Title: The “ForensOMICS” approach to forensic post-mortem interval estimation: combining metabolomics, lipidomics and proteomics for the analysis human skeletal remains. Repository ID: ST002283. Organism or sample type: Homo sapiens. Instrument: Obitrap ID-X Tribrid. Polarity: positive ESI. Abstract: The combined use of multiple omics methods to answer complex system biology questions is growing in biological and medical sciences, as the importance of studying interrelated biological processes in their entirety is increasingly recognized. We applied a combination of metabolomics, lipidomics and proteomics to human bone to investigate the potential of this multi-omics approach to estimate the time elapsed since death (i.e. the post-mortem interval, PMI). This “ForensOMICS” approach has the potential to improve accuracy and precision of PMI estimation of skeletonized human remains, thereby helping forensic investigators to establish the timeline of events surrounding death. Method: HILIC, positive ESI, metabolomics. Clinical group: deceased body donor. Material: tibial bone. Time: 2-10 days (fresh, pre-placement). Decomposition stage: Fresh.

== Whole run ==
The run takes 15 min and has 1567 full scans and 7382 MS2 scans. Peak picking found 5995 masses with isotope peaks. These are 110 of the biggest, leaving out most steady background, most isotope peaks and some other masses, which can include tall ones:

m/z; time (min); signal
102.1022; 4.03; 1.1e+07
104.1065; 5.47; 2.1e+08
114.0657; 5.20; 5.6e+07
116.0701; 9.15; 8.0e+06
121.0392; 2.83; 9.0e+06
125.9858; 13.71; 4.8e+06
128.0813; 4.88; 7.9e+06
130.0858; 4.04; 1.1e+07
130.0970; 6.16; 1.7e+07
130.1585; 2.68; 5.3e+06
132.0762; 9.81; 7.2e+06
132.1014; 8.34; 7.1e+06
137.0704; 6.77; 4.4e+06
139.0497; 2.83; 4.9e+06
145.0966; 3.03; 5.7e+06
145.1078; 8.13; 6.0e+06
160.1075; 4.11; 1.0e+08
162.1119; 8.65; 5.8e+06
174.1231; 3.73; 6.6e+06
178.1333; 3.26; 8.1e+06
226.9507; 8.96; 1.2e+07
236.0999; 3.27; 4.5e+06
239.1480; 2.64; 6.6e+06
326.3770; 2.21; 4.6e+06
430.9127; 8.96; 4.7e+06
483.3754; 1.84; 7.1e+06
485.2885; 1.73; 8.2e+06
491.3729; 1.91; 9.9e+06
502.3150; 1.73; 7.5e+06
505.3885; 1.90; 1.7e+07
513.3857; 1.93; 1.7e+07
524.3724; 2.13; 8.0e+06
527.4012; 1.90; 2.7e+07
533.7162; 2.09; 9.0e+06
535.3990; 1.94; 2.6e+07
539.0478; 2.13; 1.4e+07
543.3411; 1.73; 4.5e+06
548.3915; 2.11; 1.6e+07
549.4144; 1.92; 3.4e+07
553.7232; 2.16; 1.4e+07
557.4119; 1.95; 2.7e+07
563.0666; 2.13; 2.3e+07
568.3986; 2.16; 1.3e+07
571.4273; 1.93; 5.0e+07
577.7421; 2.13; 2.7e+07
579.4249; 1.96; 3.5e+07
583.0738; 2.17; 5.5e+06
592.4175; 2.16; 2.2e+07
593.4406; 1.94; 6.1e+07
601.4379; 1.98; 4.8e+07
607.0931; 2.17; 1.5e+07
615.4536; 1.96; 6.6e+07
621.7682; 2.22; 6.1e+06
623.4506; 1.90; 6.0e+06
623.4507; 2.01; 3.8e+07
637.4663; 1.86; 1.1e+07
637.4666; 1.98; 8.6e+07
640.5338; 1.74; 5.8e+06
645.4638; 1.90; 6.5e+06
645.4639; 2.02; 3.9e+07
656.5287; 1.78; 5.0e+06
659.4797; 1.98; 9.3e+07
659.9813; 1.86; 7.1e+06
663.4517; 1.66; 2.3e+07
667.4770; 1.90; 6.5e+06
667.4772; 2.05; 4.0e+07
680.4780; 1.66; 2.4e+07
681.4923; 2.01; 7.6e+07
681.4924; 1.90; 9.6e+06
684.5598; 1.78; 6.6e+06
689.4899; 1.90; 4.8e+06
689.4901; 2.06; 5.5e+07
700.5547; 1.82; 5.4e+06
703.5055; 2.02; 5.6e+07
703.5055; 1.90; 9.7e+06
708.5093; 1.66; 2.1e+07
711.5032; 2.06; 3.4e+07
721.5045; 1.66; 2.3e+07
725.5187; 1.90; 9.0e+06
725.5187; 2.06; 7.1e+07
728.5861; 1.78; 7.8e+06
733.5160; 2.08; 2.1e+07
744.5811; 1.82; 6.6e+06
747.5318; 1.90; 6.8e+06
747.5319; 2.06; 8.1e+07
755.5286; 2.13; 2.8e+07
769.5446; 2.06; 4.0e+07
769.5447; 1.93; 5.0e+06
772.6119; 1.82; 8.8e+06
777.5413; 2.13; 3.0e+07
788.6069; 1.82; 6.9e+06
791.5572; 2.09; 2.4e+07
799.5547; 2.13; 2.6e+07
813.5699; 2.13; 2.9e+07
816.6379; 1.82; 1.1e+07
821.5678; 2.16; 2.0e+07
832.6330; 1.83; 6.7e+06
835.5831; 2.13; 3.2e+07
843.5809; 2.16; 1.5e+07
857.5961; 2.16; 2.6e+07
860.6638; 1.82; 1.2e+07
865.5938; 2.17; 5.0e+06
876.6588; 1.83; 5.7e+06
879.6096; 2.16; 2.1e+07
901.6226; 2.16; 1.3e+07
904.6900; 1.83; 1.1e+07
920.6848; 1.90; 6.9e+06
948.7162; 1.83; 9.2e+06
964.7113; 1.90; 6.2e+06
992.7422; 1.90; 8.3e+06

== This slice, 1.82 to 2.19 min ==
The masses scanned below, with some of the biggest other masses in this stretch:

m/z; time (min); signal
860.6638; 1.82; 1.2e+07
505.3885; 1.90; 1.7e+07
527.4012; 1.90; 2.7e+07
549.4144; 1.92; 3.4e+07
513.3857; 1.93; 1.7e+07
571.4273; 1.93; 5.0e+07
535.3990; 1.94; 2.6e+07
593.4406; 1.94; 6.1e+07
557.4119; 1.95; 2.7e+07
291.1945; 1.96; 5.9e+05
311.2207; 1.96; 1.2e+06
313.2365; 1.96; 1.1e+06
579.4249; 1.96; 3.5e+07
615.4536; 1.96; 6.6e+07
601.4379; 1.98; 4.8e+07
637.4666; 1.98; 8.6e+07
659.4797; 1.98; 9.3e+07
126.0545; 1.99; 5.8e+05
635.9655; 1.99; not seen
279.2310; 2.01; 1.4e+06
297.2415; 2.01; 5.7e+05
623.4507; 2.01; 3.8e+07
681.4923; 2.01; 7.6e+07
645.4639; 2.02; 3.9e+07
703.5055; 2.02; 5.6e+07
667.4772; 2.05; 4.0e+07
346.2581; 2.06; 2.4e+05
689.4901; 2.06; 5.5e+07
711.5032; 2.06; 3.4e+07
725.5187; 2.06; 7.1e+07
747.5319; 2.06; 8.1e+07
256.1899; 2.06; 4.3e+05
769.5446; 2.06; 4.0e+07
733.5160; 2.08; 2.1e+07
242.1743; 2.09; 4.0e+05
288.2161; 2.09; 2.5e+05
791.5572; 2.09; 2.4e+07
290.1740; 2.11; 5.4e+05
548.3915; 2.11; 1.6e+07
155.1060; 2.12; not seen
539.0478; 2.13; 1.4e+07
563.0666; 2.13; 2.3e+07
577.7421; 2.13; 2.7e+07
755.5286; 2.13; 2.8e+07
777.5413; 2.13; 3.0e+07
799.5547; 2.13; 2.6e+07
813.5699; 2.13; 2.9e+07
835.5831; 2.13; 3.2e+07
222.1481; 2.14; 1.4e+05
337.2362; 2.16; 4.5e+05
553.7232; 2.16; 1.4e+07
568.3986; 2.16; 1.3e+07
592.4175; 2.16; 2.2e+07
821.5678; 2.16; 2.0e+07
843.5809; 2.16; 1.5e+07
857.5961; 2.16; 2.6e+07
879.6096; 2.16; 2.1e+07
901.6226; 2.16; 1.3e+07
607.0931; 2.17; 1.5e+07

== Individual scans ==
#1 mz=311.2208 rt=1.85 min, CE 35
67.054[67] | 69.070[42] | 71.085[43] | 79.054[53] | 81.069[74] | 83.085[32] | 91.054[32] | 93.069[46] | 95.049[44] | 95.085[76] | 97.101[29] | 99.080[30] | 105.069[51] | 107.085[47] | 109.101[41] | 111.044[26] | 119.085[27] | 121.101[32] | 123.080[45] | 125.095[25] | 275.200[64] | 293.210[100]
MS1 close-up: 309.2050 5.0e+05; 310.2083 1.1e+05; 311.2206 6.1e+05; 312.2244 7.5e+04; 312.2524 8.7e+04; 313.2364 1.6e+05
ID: Ion formula C18H31O4+; adduct and structure open.
Assigned peaks: 67.054 = C5H7+; 69.070 = C5H9+; 71.085 = C5H11+; 79.054 = C6H7+; 81.069 = C6H9+; 83.085 = C6H11+; 91.054 = C7H7+; 93.069 = C7H9+; 95.049 = C6H7O+; 95.085 = C7H11+; 97.101 = C7H13+; 99.080 = C6H11O+; 105.069 = C8H9+; 107.085 = C8H11+; 109.101 = C8H13+; 111.044 = C6H7O2+; 119.085 = C9H11+; 121.101 = C9H13+; 123.080 = C8H11O+; 125.095 = C8H13O+; 275.200 = C18H27O2+ loss of 2 H2O; 293.210 = C18H29O3+ loss of H2O

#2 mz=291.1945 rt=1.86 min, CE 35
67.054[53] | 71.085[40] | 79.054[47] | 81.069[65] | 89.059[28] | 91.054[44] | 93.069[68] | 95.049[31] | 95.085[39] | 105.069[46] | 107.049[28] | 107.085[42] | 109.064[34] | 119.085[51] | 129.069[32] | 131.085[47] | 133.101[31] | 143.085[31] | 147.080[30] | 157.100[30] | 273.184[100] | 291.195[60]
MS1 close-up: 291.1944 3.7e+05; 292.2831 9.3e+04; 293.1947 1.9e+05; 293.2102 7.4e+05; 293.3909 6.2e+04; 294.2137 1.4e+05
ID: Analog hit: FA 18:2;O3 | [M+H-2H2O]+ | delta -2.0157 | -H2. (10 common, 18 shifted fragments) Ion formula C18H27O3+. The scaffold is a hypothesis.
Assigned peaks: 67.054 = C5H7+; 79.054 = C6H7+; 81.069 = C6H9+; 91.054 = C7H7+; 93.069 = C7H9+; 95.049 = C6H7O+; 95.085 = C7H11+; 105.069 = C8H9+; 107.049 = C7H7O+; 107.085 = C8H11+; 109.064 = C7H9O+; 119.085 = C9H11+; 129.069 = C10H9+; 131.085 = C10H11+; 133.101 = C10H13+; 143.085 = C11H11+; 147.080 = C10H11O+; 157.100 = C12H13+; 273.184 = C18H25O2+ loss of H2O; 291.195 = precursor

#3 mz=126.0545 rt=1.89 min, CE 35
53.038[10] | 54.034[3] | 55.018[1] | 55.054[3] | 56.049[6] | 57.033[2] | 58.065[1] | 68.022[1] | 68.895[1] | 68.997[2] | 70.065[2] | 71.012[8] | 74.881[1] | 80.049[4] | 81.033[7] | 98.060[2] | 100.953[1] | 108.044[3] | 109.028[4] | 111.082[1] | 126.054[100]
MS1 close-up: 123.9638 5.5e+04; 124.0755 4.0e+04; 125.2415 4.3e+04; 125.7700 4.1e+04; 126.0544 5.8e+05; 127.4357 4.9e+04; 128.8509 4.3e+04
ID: Ion C6H8NO2+, likely [M+H]+ of C6H7NO2; structure open.
Chance of each structure for C6H7NO2 [M+H]+: 2-methyl-4H-1,4-oxazepin-5-one, CC1=CNC(=O)C=CO1: 6%; Cc1occc(=O)c1N (in silico): 4%; Cc1c(N)occc1=O (in silico): 3%; other: 87%
Assigned peaks: 53.038 = C4H5+ loss of C2H3NO2; 54.034 = C3H4N+ loss of C3H4O2; 55.018 = C3H3O+ loss of C3H5NO; 55.054 = C4H7+ loss of C2HNO2; 56.049 = C3H6N+ loss of C3H2O2; 57.033 = C3H5O+ loss of C3H3NO; 68.997 = C3HO2+ loss of C3H7N; 70.065 = C4H8N+ loss of C2O2; 71.012 = C3H3O2+ loss of C3H5N; 80.049 = C5H6N+ loss of CH2O2; 81.033 = C5H5O+ loss of CH3NO; 98.060 = C5H8NO+ loss of CO; 108.044 = C6H6NO+ loss of H2O; 109.028 = C6H5O2+ loss of NH3; 126.054 = precursor

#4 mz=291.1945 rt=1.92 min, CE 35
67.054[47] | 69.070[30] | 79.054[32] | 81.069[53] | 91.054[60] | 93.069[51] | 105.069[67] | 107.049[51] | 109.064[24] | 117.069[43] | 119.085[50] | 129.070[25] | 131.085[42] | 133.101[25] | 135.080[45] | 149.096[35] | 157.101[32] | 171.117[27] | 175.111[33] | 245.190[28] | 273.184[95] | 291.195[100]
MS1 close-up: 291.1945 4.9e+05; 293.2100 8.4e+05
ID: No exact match. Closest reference: Prostaglandin A1, CCCCCC(O)C=CC1C=CC(=O)C1CCCCCCC(=O)O ([M+H-H2O]+ 319.2268), shifted by -28.0313 (-C2H4). (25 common, 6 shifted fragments) Ion formula C18H27O3+. The link is tentative.
Assigned peaks: 67.054 = C5H7+; 69.070 = C5H9+; 79.054 = C6H7+; 81.069 = C6H9+; 91.054 = C7H7+; 93.069 = C7H9+; 105.069 = C8H9+; 107.049 = C7H7O+; 109.064 = C7H9O+; 117.069 = C9H9+; 119.085 = C9H11+; 129.070 = C10H9+; 131.085 = C10H11+; 133.101 = C10H13+; 135.080 = C9H11O+; 157.101 = C12H13+; 171.117 = C13H15+; 175.111 = C12H15O+; 273.184 = C18H25O2+ loss of H2O; 291.195 = precursor

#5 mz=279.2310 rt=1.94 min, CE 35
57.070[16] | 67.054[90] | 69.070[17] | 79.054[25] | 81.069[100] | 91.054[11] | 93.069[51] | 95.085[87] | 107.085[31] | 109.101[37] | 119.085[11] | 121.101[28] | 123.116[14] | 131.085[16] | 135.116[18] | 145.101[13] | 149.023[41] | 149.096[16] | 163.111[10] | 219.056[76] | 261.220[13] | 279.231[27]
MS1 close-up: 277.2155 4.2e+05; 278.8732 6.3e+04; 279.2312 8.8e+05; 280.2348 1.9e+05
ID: Ion formula C18H31O2+; adduct and structure open.
Assigned peaks: 57.070 = C4H9+; 67.054 = C5H7+; 69.070 = C5H9+; 79.054 = C6H7+; 81.069 = C6H9+; 91.054 = C7H7+; 93.069 = C7H9+; 95.085 = C7H11+; 107.085 = C8H11+; 109.101 = C8H13+; 119.085 = C9H11+; 121.101 = C9H13+; 123.116 = C9H15+; 131.085 = C10H11+; 135.116 = C10H15+; 145.101 = C11H13+; 149.096 = C10H13O+; 163.111 = C11H15O+; 261.220 = C18H29O+ loss of H2O; 279.231 = precursor

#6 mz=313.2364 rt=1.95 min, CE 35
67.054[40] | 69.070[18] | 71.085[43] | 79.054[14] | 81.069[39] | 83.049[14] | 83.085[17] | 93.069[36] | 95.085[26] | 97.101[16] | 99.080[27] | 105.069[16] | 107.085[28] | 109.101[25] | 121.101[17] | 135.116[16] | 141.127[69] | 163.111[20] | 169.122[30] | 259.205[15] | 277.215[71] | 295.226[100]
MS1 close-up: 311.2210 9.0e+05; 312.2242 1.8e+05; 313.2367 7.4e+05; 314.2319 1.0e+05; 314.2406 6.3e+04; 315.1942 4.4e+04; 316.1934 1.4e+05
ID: Ion formula C18H33O4+; adduct and structure open.
Assigned peaks: 67.054 = C5H7+; 69.070 = C5H9+; 71.085 = C5H11+; 79.054 = C6H7+; 81.069 = C6H9+; 83.049 = C5H7O+; 83.085 = C6H11+; 93.069 = C7H9+; 95.085 = C7H11+; 97.101 = C7H13+; 99.080 = C6H11O+; 105.069 = C8H9+; 107.085 = C8H11+; 109.101 = C8H13+; 121.101 = C9H13+; 135.116 = C10H15+; 141.127 = C9H17O+; 163.111 = C11H15O+; 169.122 = C10H17O2+; 259.205 = C18H27O+ loss of 3 H2O; 277.215 = C18H29O2+ loss of 2 H2O; 295.226 = C18H31O3+ loss of H2O

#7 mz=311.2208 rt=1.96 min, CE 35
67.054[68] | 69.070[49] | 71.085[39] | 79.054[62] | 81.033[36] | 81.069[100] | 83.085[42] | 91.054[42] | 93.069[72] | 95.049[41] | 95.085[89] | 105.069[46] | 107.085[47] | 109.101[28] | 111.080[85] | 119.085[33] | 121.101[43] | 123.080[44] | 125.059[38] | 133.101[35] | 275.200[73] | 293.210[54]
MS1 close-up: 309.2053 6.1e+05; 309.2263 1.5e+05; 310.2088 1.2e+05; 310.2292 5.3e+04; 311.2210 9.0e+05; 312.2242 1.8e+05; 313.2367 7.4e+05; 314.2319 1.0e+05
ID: Ion formula C18H31O4+; adduct and structure open.
Assigned peaks: 67.054 = C5H7+; 69.070 = C5H9+; 71.085 = C5H11+; 79.054 = C6H7+; 81.033 = C5H5O+; 81.069 = C6H9+; 83.085 = C6H11+; 91.054 = C7H7+; 93.069 = C7H9+; 95.049 = C6H7O+; 95.085 = C7H11+; 105.069 = C8H9+; 107.085 = C8H11+; 109.101 = C8H13+; 111.080 = C7H11O+; 119.085 = C9H11+; 121.101 = C9H13+; 123.080 = C8H11O+; 125.059 = C7H9O2+; 133.101 = C10H13+; 275.200 = C18H27O2+ loss of 2 H2O; 293.210 = C18H29O3+ loss of H2O

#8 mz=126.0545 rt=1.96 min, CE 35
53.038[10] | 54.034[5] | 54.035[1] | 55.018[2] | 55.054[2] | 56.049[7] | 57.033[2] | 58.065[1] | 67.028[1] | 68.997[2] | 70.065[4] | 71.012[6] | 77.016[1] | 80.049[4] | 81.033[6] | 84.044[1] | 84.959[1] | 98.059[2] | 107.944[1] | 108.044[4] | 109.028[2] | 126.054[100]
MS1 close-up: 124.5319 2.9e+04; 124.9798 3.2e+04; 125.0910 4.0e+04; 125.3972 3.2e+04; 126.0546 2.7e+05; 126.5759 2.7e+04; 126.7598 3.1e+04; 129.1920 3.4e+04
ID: Ion C6H8NO2+, likely [M+H]+ of C6H7NO2; structure open.
Chance of each structure for C6H7NO2 [M+H]+: 2-methyl-4H-1,4-oxazepin-5-one, CC1=CNC(=O)C=CO1: 6%; Cc1occc(=O)c1N (in silico): 4%; Cc1c(N)occc1=O (in silico): 3%; other: 87%
Assigned peaks: 53.038 = C4H5+ loss of C2H3NO2; 54.034 = C3H4N+ loss of C3H4O2; 55.018 = C3H3O+ loss of C3H5NO; 55.054 = C4H7+ loss of C2HNO2; 56.049 = C3H6N+ loss of C3H2O2; 57.033 = C3H5O+ loss of C3H3NO; 68.997 = C3HO2+ loss of C3H7N; 70.065 = C4H8N+ loss of C2O2; 71.012 = C3H3O2+ loss of C3H5N; 80.049 = C5H6N+ loss of CH2O2; 81.033 = C5H5O+ loss of CH3NO; 84.044 = C4H6NO+ loss of C2H2O; 98.059 = C5H8NO+ loss of CO; 108.044 = C6H6NO+ loss of H2O; 109.028 = C6H5O2+ loss of NH3; 126.054 = precursor

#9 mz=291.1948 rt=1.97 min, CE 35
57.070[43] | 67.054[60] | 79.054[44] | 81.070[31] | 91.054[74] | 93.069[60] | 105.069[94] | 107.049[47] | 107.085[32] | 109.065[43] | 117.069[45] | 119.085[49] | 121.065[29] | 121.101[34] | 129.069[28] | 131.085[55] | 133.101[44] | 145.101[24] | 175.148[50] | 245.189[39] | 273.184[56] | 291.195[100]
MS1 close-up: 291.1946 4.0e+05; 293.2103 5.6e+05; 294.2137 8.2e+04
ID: Ion formula C18H27O3+; adduct and structure open.
Assigned peaks: 57.070 = C4H9+; 67.054 = C5H7+; 79.054 = C6H7+; 81.070 = C6H9+; 91.054 = C7H7+; 93.069 = C7H9+; 105.069 = C8H9+; 107.049 = C7H7O+; 107.085 = C8H11+; 109.065 = C7H9O+; 117.069 = C9H9+; 119.085 = C9H11+; 121.065 = C8H9O+; 121.101 = C9H13+; 129.069 = C10H9+; 131.085 = C10H11+; 133.101 = C10H13+; 145.101 = C11H13+; 175.148 = C13H19+; 245.189 = C17H25O+ loss of CH2O2; 273.184 = C18H25O2+ loss of H2O; 291.195 = precursor

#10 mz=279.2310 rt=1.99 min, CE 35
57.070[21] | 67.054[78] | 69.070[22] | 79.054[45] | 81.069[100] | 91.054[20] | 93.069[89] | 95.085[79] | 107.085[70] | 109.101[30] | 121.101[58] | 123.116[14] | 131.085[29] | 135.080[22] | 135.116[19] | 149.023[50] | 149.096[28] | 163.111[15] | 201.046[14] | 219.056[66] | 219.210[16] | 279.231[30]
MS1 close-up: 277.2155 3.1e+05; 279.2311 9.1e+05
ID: Ion formula C18H31O2+; adduct and structure open. Likely class: Fatty Acyls.
Assigned peaks: 57.070 = C4H9+; 67.054 = C5H7+; 69.070 = C5H9+; 79.054 = C6H7+; 81.069 = C6H9+; 91.054 = C7H7+; 93.069 = C7H9+; 95.085 = C7H11+; 107.085 = C8H11+; 109.101 = C8H13+; 121.101 = C9H13+; 123.116 = C9H15+; 131.085 = C10H11+; 135.080 = C9H11O+; 135.116 = C10H15+; 149.096 = C10H13O+; 163.111 = C11H15O+; 219.210 = C16H27+ loss of C2H4O2; 279.231 = precursor

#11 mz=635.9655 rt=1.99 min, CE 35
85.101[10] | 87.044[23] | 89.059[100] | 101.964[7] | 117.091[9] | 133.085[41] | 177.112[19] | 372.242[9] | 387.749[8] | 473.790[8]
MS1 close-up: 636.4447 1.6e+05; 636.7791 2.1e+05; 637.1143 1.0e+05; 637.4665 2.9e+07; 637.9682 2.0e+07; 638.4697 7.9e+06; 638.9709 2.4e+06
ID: Formula: undetermined. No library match.

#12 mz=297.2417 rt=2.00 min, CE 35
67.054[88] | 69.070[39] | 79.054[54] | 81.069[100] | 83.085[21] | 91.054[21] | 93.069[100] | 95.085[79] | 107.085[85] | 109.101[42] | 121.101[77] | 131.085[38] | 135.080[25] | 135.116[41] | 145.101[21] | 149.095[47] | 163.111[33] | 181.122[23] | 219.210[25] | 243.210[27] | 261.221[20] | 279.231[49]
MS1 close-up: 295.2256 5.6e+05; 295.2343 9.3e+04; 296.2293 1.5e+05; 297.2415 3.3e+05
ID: Tentatively the lipid FA 18:2;O (C18H32O3, [M+H]+).
Assigned peaks: 67.054 = C5H7+; 69.070 = C5H9+; 79.054 = C6H7+; 81.069 = C6H9+; 83.085 = C6H11+; 91.054 = C7H7+; 93.069 = C7H9+; 95.085 = C7H11+; 107.085 = C8H11+; 109.101 = C8H13+; 121.101 = C9H13+; 131.085 = C10H11+; 135.080 = C9H11O+; 135.116 = C10H15+; 145.101 = C11H13+; 149.095 = C10H13O+; 163.111 = C11H15O+; 181.122 = C11H17O2+; 219.210 = C16H27+ loss of C2H6O3; 243.210 = C18H27+ loss of 3 H2O; 261.221 = C18H29O+ loss of 2 H2O; 279.231 = C18H31O2+ loss of H2O

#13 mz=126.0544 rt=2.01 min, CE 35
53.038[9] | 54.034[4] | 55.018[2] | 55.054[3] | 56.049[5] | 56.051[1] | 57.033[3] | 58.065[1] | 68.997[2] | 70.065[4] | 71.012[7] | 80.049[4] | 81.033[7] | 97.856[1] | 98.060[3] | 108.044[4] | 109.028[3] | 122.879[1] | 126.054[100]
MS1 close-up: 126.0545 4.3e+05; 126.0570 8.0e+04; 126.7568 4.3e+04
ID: Ion C6H8NO2+, likely [M+H]+ of C6H7NO2; structure open.
Chance of each structure for C6H7NO2 [M+H]+: 2-methyl-4H-1,4-oxazepin-5-one, CC1=CNC(=O)C=CO1: 6%; Cc1occc(=O)c1N (in silico): 4%; Cc1c(N)occc1=O (in silico): 3%; other: 87%
Assigned peaks: 53.038 = C4H5+ loss of C2H3NO2; 54.034 = C3H4N+ loss of C3H4O2; 55.018 = C3H3O+ loss of C3H5NO; 55.054 = C4H7+ loss of C2HNO2; 56.049 = C3H6N+ loss of C3H2O2; 57.033 = C3H5O+ loss of C3H3NO; 68.997 = C3HO2+ loss of C3H7N; 70.065 = C4H8N+ loss of C2O2; 71.012 = C3H3O2+ loss of C3H5N; 80.049 = C5H6N+ loss of CH2O2; 81.033 = C5H5O+ loss of CH3NO; 98.060 = C5H8NO+ loss of CO; 108.044 = C6H6NO+ loss of H2O; 109.028 = C6H5O2+ loss of NH3; 126.054 = precursor

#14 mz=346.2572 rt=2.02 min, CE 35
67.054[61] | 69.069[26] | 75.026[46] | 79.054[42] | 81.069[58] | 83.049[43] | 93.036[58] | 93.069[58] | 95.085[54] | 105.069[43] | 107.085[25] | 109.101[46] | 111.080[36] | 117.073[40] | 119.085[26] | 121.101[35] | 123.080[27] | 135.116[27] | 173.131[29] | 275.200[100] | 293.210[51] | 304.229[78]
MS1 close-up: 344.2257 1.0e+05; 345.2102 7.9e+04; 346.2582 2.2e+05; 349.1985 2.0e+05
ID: Ion C18H36NO5+, likely [M+NH4]+ of C18H32O5; structure open.
Assigned peaks: 67.054 = C5H7+; 69.069 = C5H9+; 79.054 = C6H7+; 81.069 = C6H9+; 83.049 = C5H7O+; 93.069 = C7H9+; 95.085 = C7H11+; 105.069 = C8H9+; 107.085 = C8H11+; 109.101 = C8H13+; 111.080 = C7H11O+; 119.085 = C9H11+; 121.101 = C9H13+; 123.080 = C8H11O+; 135.116 = C10H15+; 173.131 = C13H17+; 275.200 = C18H27O2+; 293.210 = C18H29O3+ loss of 2 H2O + NH3

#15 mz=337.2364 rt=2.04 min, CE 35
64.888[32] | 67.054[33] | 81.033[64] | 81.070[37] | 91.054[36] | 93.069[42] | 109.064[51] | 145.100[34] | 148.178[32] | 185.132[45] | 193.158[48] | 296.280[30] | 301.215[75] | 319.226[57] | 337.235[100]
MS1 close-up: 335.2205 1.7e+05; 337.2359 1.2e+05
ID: Ion formula C20H33O4+; adduct and structure open.
Assigned peaks: 67.054 = C5H7+; 81.033 = C5H5O+; 81.070 = C6H9+; 91.054 = C7H7+; 93.069 = C7H9+; 109.064 = C7H9O+; 145.100 = C11H13+; 185.132 = C14H17+; 193.158 = C13H21O+; 301.215 = C20H29O2+ loss of 2 H2O; 319.226 = C20H31O3+ loss of H2O; 337.235 = precursor

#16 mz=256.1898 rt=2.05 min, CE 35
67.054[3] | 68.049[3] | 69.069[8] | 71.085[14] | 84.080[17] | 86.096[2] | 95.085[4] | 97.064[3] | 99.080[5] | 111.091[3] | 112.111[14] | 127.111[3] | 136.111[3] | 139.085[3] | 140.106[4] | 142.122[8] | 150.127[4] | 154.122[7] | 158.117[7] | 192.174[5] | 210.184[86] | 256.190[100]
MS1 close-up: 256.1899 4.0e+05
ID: Ion C14H26NO3+, likely [M+H]+ of C14H25NO3; structure open. Likely class: Carboxylic acids and derivatives.
Assigned peaks: 69.069 = C5H9+; 71.085 = C5H11+; 84.080 = C5H10N+; 95.085 = C7H11+; 99.080 = C6H11O+; 112.111 = C7H14N+; 140.106 = C8H14NO+; 142.122 = C8H16NO+; 150.127 = C10H16N+; 154.122 = C9H16NO+; 158.117 = C8H16NO2+ loss of C6H10O; 192.174 = C13H22N+ loss of CH2O2 + H2O; 210.184 = C13H24NO+ loss of CH2O2; 256.190 = precursor

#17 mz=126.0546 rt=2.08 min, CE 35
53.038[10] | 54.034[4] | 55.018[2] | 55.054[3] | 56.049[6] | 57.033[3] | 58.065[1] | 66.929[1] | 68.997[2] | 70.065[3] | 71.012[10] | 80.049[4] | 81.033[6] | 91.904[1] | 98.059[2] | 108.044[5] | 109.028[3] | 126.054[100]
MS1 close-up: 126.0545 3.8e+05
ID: Ion C6H8NO2+, likely [M+H]+ of C6H7NO2; structure open.
Chance of each structure for C6H7NO2 [M+H]+: 2-methyl-4H-1,4-oxazepin-5-one, CC1=CNC(=O)C=CO1: 6%; Cc1occc(=O)c1N (in silico): 4%; Cc1c(N)occc1=O (in silico): 3%; other: 87%
Assigned peaks: 53.038 = C4H5+ loss of C2H3NO2; 54.034 = C3H4N+ loss of C3H4O2; 55.018 = C3H3O+ loss of C3H5NO; 55.054 = C4H7+ loss of C2HNO2; 56.049 = C3H6N+ loss of C3H2O2; 57.033 = C3H5O+ loss of C3H3NO; 68.997 = C3HO2+ loss of C3H7N; 70.065 = C4H8N+ loss of C2O2; 71.012 = C3H3O2+ loss of C3H5N; 80.049 = C5H6N+ loss of CH2O2; 81.033 = C5H5O+ loss of CH3NO; 98.059 = C5H8NO+ loss of CO; 108.044 = C6H6NO+ loss of H2O; 109.028 = C6H5O2+ loss of NH3; 126.054 = precursor

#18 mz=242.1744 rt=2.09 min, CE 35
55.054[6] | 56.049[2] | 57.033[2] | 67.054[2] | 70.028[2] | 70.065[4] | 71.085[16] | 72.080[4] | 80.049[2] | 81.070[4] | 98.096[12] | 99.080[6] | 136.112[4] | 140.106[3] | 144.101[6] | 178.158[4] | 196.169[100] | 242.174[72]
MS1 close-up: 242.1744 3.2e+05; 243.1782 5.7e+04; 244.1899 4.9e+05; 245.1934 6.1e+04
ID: Ion C13H24NO3+, likely [M+H]+ of C13H23NO3; structure open.
Assigned peaks: 55.054 = C4H7+; 70.065 = C4H8N+; 71.085 = C5H11+; 72.080 = C4H10N+; 98.096 = C6H12N+; 99.080 = C6H11O+; 144.101 = C7H14NO2+ loss of C6H10O; 178.158 = C12H20N+ loss of CH2O2 + H2O; 196.169 = C12H22NO+ loss of CH2O2; 242.174 = precursor

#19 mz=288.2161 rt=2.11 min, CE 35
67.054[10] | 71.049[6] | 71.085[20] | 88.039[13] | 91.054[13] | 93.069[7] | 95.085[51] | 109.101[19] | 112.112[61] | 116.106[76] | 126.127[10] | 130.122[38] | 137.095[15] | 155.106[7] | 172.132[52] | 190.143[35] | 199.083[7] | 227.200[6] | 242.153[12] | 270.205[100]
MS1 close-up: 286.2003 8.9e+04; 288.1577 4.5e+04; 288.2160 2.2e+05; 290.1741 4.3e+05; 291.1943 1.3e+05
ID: Ion formula C15H30NO4+; adduct and structure open.
Assigned peaks: 67.054 = C5H7+; 71.049 = C4H7O+; 71.085 = C5H11+; 88.039 = C3H6NO2+; 91.054 = C7H7+; 93.069 = C7H9+; 95.085 = C7H11+; 109.101 = C8H13+; 112.112 = C7H14N+; 116.106 = C6H14NO+; 126.127 = C8H16N+; 130.122 = C7H16NO+; 137.095 = C9H13O+; 155.106 = C9H15O2+; 172.132 = C9H18NO2+; 190.143 = C9H20NO3+ loss of C6H10O; 227.200 = C14H27O2+ loss of CH3NO2; 270.205 = C15H28NO3+ loss of H2O

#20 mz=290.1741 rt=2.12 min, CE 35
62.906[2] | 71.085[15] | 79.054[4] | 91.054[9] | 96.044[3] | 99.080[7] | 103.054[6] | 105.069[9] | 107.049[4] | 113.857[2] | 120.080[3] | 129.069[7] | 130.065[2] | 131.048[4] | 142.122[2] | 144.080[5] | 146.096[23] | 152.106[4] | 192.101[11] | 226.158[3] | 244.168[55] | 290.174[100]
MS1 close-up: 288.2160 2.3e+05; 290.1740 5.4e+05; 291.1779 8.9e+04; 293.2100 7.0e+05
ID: Ion formula C17H24NO3+; adduct and structure open.
Assigned peaks: 71.085 = C5H11+; 79.054 = C6H7+; 91.054 = C7H7+; 96.044 = C5H6NO+; 99.080 = C6H11O+; 103.054 = C8H7+; 105.069 = C8H9+; 107.049 = C7H7O+; 120.080 = C8H10N+; 129.069 = C10H9+; 131.048 = C9H7O+; 142.122 = C8H16NO+; 144.080 = C10H10N+; 146.096 = C10H12N+; 152.106 = C9H14NO+; 192.101 = C11H14NO2+ loss of C6H10O; 226.158 = C16H20N+ loss of CH2O2 + H2O; 244.168 = C16H22NO+ loss of CH2O2; 290.174 = precursor

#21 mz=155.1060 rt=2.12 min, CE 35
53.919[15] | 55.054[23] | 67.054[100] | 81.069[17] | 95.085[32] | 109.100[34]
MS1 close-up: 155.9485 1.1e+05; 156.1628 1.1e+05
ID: Ion formula C9H15O2+; adduct and structure open.
Assigned peaks: 55.054 = C4H7+; 67.054 = C5H7+ loss of C4H8O2; 81.069 = C6H9+ loss of C3H6O2; 95.085 = C7H11+ loss of C2H4O2; 109.100 = C8H13+ loss of CH2O2

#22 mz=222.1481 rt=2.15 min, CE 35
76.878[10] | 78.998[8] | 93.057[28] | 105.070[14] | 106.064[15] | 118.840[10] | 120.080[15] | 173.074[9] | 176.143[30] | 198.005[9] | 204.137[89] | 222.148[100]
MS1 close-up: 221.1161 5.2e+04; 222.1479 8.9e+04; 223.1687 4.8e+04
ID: Ion formula C13H20NO2+; adduct and structure open.
Assigned peaks: 93.057 = C6H7N+•; 105.070 = C8H9+; 106.064 = C7H8N+; 120.080 = C8H10N+; 176.143 = C12H18N+ loss of CH2O2; 204.137 = C13H18NO+ loss of H2O; 222.148 = precursor

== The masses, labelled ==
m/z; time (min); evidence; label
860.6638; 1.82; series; likely an ethoxylated polymer, in a series 44.026 Da apart in neutral mass
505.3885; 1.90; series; likely an ethoxylated polymer, in a series 44.026 Da apart in neutral mass
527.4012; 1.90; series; likely an ethoxylated polymer, in a series 44.026 Da apart in neutral mass
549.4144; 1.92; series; likely an ethoxylated polymer, in a series 44.026 Da apart in neutral mass
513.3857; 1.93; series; likely an ethoxylated polymer, in a series 44.026 Da apart in neutral mass
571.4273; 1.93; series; likely an ethoxylated polymer, in a series 44.026 Da apart in neutral mass
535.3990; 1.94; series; likely an ethoxylated polymer, in a series 44.026 Da apart in neutral mass
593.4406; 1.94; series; likely an ethoxylated polymer, in a series 44.026 Da apart in neutral mass
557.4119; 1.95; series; likely an ethoxylated polymer, in a series 44.026 Da apart in neutral mass
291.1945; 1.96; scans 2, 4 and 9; C18H27O3+, in a PEG-type series, so probably a contaminant
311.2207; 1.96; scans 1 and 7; C18H31O4+
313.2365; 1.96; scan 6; C18H33O4+
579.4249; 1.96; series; likely an ethoxylated polymer, in a series 44.026 Da apart in neutral mass
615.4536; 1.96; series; likely an ethoxylated polymer, in a series 44.026 Da apart in neutral mass
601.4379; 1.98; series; likely an ethoxylated polymer, in a series 44.026 Da apart in neutral mass
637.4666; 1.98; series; likely an ethoxylated polymer, in a series 44.026 Da apart in neutral mass
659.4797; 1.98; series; likely an ethoxylated polymer, in a series 44.026 Da apart in neutral mass
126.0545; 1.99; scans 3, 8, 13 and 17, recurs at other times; probably C6H7NO2 [M+H]+ (perhaps background, or a peak's tail)
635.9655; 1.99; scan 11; unlabelled
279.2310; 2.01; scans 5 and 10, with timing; probably [M+H-H2O]+ of the molecule that gives 297.2415 (tentatively FA 18:2;O)
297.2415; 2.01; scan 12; tentatively FA 18:2;O, C18H32O3 [M+H]+
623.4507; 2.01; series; likely an ethoxylated polymer, in a series 44.026 Da apart in neutral mass
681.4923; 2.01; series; likely an ethoxylated polymer, in a series 44.026 Da apart in neutral mass
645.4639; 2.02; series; likely an ethoxylated polymer, in a series 44.026 Da apart in neutral mass
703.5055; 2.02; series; likely an ethoxylated polymer, in a series 44.026 Da apart in neutral mass
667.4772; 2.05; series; likely an ethoxylated polymer, in a series 44.026 Da apart in neutral mass
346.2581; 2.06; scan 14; probably C18H32O5 [M+NH4]+
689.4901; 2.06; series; likely an ethoxylated polymer, in a series 44.026 Da apart in neutral mass
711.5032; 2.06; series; likely an ethoxylated polymer, in a series 44.026 Da apart in neutral mass
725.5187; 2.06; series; likely an ethoxylated polymer, in a series 44.026 Da apart in neutral mass
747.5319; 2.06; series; likely an ethoxylated polymer, in a series 44.026 Da apart in neutral mass
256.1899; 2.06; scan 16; probably C14H25NO3 [M+H]+
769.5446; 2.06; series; likely an ethoxylated polymer, in a series 44.026 Da apart in neutral mass
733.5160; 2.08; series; likely an ethoxylated polymer, in a series 44.026 Da apart in neutral mass
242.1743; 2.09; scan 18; probably C13H23NO3 [M+H]+
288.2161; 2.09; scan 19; C15H30NO4+
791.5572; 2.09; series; likely an ethoxylated polymer, in a series 44.026 Da apart in neutral mass
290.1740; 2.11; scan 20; C17H24NO3+
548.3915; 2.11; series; likely an ethoxylated polymer, in a series 44.026 Da apart in neutral mass
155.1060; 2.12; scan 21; C9H15O2+ (not in the survey scan, so doubtful)
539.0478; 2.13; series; likely an ethoxylated polymer, in a series 44.026 Da apart in neutral mass
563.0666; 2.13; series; likely an ethoxylated polymer, in a series 44.026 Da apart in neutral mass
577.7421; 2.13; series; likely an ethoxylated polymer, in a series 44.026 Da apart in neutral mass
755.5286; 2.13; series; likely an ethoxylated polymer, in a series 44.026 Da apart in neutral mass
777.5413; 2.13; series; likely an ethoxylated polymer, in a series 44.026 Da apart in neutral mass
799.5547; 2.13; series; likely an ethoxylated polymer, in a series 44.026 Da apart in neutral mass
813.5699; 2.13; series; likely an ethoxylated polymer, in a series 44.026 Da apart in neutral mass
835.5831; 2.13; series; likely an ethoxylated polymer, in a series 44.026 Da apart in neutral mass
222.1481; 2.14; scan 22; C13H20NO2+
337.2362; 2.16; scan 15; C20H33O4+
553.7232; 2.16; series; likely an ethoxylated polymer, in a series 44.026 Da apart in neutral mass
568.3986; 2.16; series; likely an ethoxylated polymer, in a series 44.026 Da apart in neutral mass
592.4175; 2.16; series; likely an ethoxylated polymer, in a series 44.026 Da apart in neutral mass
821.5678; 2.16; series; likely an ethoxylated polymer, in a series 44.026 Da apart in neutral mass
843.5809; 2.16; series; likely an ethoxylated polymer, in a series 44.026 Da apart in neutral mass
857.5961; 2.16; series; likely an ethoxylated polymer, in a series 44.026 Da apart in neutral mass
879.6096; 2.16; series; likely an ethoxylated polymer, in a series 44.026 Da apart in neutral mass
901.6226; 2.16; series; likely an ethoxylated polymer, in a series 44.026 Da apart in neutral mass
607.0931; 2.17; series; likely an ethoxylated polymer, in a series 44.026 Da apart in neutral mass

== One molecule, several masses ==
- At 2.01 min, 2 masses probably come from one molecule, tentatively FA 18:2;O (C18H32O3): 297.2415 [M+H]+ and 279.2310 [M+H-H2O]+.